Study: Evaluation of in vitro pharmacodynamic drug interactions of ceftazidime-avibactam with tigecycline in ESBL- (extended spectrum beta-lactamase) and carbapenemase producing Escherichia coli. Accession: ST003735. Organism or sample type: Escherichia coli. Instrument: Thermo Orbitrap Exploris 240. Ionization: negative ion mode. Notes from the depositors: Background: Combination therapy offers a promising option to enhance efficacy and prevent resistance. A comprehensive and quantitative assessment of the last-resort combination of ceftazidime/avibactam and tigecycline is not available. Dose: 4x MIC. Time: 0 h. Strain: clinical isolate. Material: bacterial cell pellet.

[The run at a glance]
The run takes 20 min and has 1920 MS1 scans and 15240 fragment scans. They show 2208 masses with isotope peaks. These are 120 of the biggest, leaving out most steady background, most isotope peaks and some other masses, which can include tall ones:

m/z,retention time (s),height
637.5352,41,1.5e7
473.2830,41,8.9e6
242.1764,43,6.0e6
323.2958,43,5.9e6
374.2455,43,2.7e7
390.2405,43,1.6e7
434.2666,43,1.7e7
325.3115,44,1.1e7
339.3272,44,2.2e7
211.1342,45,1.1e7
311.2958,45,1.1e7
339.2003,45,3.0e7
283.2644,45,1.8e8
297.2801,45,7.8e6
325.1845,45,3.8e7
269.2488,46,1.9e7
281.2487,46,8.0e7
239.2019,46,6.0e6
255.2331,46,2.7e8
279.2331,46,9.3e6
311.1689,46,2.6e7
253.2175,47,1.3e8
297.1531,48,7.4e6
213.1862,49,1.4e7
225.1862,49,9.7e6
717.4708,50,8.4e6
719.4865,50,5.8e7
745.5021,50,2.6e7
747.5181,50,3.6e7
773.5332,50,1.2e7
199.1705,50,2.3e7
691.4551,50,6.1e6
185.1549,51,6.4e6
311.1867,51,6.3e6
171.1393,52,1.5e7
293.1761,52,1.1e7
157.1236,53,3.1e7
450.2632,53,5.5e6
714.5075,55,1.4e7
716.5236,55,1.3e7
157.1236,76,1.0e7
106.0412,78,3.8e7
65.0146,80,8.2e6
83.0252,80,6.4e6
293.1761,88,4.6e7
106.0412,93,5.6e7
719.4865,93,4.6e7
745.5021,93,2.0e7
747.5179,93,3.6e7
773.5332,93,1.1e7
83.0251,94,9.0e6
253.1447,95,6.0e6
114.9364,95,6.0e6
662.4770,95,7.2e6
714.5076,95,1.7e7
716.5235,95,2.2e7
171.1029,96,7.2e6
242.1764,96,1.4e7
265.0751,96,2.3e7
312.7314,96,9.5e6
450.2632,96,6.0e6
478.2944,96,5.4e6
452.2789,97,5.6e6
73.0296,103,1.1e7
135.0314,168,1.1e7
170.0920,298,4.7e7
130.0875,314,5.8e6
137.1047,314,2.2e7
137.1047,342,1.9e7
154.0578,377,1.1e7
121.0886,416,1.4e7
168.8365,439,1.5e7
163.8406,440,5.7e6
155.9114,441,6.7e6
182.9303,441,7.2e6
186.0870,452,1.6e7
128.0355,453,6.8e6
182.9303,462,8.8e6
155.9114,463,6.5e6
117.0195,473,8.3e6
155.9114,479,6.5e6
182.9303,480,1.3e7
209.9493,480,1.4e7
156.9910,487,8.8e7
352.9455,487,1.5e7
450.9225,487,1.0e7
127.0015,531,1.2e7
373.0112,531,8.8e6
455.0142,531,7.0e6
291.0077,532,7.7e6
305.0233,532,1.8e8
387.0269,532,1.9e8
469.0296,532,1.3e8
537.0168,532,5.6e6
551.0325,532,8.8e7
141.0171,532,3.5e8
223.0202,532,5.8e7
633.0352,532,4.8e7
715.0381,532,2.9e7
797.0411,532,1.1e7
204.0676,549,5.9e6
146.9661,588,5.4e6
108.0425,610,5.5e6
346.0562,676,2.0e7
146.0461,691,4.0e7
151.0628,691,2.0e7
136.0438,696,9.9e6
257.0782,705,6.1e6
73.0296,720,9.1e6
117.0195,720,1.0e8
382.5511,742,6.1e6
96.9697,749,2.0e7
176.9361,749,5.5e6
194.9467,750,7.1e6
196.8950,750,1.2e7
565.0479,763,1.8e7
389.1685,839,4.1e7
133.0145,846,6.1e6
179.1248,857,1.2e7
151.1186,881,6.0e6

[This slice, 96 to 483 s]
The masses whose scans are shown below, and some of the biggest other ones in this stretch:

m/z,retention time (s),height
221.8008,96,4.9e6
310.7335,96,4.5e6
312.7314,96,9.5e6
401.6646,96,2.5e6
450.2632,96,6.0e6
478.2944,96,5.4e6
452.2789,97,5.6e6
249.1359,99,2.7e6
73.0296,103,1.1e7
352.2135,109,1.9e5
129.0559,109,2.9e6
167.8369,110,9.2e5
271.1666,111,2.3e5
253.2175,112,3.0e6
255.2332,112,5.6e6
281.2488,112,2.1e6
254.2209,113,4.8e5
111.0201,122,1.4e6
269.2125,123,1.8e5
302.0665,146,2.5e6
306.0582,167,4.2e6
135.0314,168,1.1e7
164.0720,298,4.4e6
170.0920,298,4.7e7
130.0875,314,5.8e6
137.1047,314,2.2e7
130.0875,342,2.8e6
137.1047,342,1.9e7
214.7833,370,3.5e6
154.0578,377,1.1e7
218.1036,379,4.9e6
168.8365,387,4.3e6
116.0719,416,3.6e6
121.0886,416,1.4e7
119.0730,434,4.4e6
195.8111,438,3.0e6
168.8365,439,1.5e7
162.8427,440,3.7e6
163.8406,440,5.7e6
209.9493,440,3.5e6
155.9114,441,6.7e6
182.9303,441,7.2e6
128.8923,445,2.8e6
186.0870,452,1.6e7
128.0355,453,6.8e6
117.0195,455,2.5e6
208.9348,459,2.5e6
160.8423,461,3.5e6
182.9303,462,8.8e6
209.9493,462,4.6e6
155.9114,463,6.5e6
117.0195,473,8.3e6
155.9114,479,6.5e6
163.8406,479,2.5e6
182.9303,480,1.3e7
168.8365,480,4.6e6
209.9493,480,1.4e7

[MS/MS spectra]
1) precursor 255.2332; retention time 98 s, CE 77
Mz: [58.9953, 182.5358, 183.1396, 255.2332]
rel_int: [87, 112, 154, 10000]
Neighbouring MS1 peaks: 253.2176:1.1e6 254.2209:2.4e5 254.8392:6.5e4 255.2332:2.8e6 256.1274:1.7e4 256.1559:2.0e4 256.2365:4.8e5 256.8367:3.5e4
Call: Ion formula C16H31O2-; adduct and structure open. A better scan would help confirm this.

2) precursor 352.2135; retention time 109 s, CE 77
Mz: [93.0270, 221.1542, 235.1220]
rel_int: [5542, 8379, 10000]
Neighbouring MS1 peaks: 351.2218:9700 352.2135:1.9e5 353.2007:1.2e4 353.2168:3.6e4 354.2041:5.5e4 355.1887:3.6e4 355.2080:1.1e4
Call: Ion formula probably C19H30NO5-.
Peak formulas, by exact mass:
  235.1220 = C13H17NO3-•
  221.1542 = C14H21O2-

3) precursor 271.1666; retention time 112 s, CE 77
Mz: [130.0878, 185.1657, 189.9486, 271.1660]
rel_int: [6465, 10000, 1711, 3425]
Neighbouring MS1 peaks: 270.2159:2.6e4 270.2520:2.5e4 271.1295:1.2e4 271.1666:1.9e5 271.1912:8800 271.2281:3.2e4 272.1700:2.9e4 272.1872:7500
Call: Ion C13H23N2O4-, likely [M-H]- of C13H24N2O4; structure open. Class: Carboxylic acids and derivatives.
Peak formulas, by exact mass:
  271.1660 = C13H23N2O4- precursor
  185.1657 = C10H21N2O- (C3H2O3 lost)
  130.0878 = C6H12NO2-
Possible structures for C13H24N2O4 [M-H]- (probability):
  0.40 CC(=O)NC(C(=O)NC(CC(C)C)C(=O)O)C(C)C
  0.04 2-[[(2R)-2-acetamido-3-methylbutanoyl]amino]hexanoic acid, CCCCC(NC(=O)C(NC(C)=O)C(C)C)C(=O)O
  0.56 not listed

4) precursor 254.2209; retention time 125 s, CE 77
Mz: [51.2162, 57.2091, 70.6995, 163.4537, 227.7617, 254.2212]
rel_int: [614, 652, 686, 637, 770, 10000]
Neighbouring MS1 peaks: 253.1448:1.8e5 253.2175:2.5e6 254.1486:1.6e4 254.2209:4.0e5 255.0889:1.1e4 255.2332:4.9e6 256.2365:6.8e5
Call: Ion formula probably C16H29O2-. The selected precursor is its M+1 isotope peak.

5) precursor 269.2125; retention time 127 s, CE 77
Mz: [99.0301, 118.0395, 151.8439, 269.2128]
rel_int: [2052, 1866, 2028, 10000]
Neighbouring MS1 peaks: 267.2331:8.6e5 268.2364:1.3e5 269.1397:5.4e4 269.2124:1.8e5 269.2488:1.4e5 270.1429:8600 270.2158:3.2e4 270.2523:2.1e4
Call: Ion formula probably C16H29O3-. Possibly formed in the source. The spectrum may be mixed.

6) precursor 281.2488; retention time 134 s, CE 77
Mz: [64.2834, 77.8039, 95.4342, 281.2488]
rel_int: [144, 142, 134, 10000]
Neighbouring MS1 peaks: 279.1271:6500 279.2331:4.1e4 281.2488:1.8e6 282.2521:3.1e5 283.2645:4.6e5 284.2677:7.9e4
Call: Ion formula C18H33O2-; adduct and structure open. A better scan would help confirm this.

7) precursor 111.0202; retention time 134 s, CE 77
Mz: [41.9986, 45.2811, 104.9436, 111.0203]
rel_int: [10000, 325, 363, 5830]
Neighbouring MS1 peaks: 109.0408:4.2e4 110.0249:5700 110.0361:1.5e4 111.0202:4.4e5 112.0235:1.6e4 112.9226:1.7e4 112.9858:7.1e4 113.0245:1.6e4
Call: Ion formula C4H3N2O2-; adduct and structure open. A better scan would help confirm this.
Peak formulas, by exact mass:
  111.0203 = C4H3N2O2- precursor
  41.9986 = CNO- (C3H3NO lost)

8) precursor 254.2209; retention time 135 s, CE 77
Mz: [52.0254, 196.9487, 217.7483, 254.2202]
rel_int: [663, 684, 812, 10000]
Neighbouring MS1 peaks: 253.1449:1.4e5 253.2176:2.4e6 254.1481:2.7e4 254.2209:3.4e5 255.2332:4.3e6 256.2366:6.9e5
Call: Ion formula C16H29O2-; adduct and structure open. The selected precursor is its M+1 isotope peak.

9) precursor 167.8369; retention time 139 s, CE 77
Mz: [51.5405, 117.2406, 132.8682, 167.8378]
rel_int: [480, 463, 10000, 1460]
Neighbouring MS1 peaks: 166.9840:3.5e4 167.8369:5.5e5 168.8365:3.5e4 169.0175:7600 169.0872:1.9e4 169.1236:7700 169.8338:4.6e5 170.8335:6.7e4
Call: Likely inorganic or metal-containing ion. A better scan would help confirm this.

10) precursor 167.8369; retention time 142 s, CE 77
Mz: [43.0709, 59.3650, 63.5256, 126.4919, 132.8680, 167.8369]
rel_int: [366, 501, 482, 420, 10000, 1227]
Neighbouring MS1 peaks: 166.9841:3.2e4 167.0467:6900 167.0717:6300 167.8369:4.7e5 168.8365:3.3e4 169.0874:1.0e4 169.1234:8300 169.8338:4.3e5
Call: Likely inorganic or metal-containing ion. A better scan would help confirm this.

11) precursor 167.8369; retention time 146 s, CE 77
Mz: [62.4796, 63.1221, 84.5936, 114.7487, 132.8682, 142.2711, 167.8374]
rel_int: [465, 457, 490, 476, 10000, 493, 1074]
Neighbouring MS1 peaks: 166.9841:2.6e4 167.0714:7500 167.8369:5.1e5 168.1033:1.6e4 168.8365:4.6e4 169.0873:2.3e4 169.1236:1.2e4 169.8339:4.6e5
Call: Likely inorganic or metal-containing ion. A better scan would help confirm this.

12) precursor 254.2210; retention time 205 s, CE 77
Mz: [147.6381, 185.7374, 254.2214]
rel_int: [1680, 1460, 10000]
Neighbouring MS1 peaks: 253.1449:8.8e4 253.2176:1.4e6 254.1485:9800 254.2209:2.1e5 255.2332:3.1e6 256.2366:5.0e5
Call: Ion formula C16H29O2-; adduct and structure open. The selected precursor is its M+1 isotope peak.

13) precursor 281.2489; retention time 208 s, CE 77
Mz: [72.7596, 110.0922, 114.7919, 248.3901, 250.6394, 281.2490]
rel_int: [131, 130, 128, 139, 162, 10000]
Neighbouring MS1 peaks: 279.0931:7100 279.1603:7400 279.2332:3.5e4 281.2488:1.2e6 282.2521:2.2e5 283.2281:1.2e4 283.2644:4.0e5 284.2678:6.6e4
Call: Ion formula C18H33O2-; adduct and structure open. A better scan would help confirm this.

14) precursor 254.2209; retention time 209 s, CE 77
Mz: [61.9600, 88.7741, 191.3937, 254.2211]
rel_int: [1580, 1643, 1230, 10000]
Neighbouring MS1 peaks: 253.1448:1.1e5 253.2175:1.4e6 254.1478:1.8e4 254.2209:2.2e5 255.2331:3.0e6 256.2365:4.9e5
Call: Ion formula C16H29O2-; adduct and structure open. The selected precursor is its M+1 isotope peak.

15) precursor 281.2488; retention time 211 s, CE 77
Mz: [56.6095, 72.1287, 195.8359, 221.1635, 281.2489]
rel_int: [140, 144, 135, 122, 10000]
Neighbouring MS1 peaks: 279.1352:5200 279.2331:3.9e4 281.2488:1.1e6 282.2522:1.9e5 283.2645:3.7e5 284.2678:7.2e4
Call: Ion formula probably C18H33O2-. A better scan would help confirm this.

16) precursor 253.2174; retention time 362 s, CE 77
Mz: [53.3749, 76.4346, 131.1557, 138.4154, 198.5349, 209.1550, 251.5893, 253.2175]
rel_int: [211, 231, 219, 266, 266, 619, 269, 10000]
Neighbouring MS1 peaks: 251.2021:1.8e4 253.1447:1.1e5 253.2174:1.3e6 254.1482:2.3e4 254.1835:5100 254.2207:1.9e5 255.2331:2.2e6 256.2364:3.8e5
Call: Ion formula C16H29O2-; adduct and structure open. A better scan would help confirm this.

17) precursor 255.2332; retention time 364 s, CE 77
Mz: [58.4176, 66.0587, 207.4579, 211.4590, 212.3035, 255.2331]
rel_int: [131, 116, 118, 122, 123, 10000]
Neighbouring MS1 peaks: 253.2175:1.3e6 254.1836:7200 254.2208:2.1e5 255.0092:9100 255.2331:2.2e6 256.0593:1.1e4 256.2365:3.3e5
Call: Ion formula C16H31O2-; adduct and structure open. A better scan would help confirm this.

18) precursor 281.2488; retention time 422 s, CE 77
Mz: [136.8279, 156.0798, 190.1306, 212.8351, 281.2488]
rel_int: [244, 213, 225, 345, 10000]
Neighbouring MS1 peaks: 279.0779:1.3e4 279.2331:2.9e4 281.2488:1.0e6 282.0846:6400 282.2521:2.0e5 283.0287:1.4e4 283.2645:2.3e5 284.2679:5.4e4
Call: Ion C18H33O2-, likely [M-H]- of C18H34O2; structure open.

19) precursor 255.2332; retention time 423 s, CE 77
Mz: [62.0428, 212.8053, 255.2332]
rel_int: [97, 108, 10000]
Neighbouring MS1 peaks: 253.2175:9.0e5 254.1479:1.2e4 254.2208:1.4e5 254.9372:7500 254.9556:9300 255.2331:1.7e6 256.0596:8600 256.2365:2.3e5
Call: Ion formula C16H31O2-; adduct and structure open. A better scan would help confirm this.

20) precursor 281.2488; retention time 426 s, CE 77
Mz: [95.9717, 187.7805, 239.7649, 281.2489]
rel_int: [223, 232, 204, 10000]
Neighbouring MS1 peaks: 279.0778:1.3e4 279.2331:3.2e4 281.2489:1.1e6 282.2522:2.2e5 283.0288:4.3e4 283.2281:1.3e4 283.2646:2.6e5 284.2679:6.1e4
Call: Ion formula C18H33O2-; adduct and structure open.

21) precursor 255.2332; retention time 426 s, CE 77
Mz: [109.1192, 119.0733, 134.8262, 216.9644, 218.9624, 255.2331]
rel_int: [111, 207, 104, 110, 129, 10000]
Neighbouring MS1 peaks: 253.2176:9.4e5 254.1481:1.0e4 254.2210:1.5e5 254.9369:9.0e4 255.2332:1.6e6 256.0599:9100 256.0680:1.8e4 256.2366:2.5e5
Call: Ion formula C16H31O2-; adduct and structure open.

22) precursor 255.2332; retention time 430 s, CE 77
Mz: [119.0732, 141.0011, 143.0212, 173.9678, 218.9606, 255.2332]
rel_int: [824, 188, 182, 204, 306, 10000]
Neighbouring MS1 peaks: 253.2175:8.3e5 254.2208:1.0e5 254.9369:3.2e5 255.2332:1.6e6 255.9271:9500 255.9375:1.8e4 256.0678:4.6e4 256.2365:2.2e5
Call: Ion formula C16H31O2-; adduct and structure open. A better scan would help confirm this.

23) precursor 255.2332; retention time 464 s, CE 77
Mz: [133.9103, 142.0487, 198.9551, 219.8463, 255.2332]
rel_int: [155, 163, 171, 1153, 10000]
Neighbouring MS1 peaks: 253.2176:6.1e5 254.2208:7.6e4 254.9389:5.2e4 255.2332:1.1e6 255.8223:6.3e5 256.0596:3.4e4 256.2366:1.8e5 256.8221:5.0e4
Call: Ion formula C16H31O2-; adduct and structure open.

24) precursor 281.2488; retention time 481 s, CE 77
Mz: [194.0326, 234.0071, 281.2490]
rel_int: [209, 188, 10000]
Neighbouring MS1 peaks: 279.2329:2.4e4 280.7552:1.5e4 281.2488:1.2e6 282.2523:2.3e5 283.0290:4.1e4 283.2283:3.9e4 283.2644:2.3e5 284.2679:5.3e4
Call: Ion formula probably C18H33O2-. A better scan would help confirm this.

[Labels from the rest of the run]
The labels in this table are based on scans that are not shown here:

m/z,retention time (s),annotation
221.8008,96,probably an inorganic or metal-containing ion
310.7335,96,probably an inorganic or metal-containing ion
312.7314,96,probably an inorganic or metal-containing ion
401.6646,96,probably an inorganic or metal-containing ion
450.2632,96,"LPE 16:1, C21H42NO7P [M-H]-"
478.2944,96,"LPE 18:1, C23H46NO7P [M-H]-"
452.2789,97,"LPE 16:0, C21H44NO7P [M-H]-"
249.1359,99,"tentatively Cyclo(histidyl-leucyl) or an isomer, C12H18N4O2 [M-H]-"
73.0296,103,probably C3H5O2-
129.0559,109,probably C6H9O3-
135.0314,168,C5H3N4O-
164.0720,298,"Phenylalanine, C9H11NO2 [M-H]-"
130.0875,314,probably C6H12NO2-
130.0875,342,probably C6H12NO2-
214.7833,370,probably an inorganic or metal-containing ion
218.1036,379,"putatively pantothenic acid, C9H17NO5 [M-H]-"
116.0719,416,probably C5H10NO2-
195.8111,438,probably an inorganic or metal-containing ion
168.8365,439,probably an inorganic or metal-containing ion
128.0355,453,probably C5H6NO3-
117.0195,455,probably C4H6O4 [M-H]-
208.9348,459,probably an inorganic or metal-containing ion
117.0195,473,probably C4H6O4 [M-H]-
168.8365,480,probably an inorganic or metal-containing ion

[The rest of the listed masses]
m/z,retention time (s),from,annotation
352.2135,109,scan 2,tentatively C19H30NO5-
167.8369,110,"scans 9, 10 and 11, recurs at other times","probably an inorganic or metal-containing ion (perhaps background, or a peak's tail)"
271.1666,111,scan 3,probably C13H24N2O4 [M-H]-
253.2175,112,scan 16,probably C16H29O2-
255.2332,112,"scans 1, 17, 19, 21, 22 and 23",probably C16H31O2-
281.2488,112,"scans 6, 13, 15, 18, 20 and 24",probably C18H34O2 [M-H]-
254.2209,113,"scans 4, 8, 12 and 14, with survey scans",probably an isotope peak of 253.2175
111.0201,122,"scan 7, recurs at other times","probably C4H3N2O2- (perhaps background, or a peak's tail)"
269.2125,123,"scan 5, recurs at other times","tentatively C16H29O3- (the spectrum may be mixed) (perhaps background, or a peak's tail)"
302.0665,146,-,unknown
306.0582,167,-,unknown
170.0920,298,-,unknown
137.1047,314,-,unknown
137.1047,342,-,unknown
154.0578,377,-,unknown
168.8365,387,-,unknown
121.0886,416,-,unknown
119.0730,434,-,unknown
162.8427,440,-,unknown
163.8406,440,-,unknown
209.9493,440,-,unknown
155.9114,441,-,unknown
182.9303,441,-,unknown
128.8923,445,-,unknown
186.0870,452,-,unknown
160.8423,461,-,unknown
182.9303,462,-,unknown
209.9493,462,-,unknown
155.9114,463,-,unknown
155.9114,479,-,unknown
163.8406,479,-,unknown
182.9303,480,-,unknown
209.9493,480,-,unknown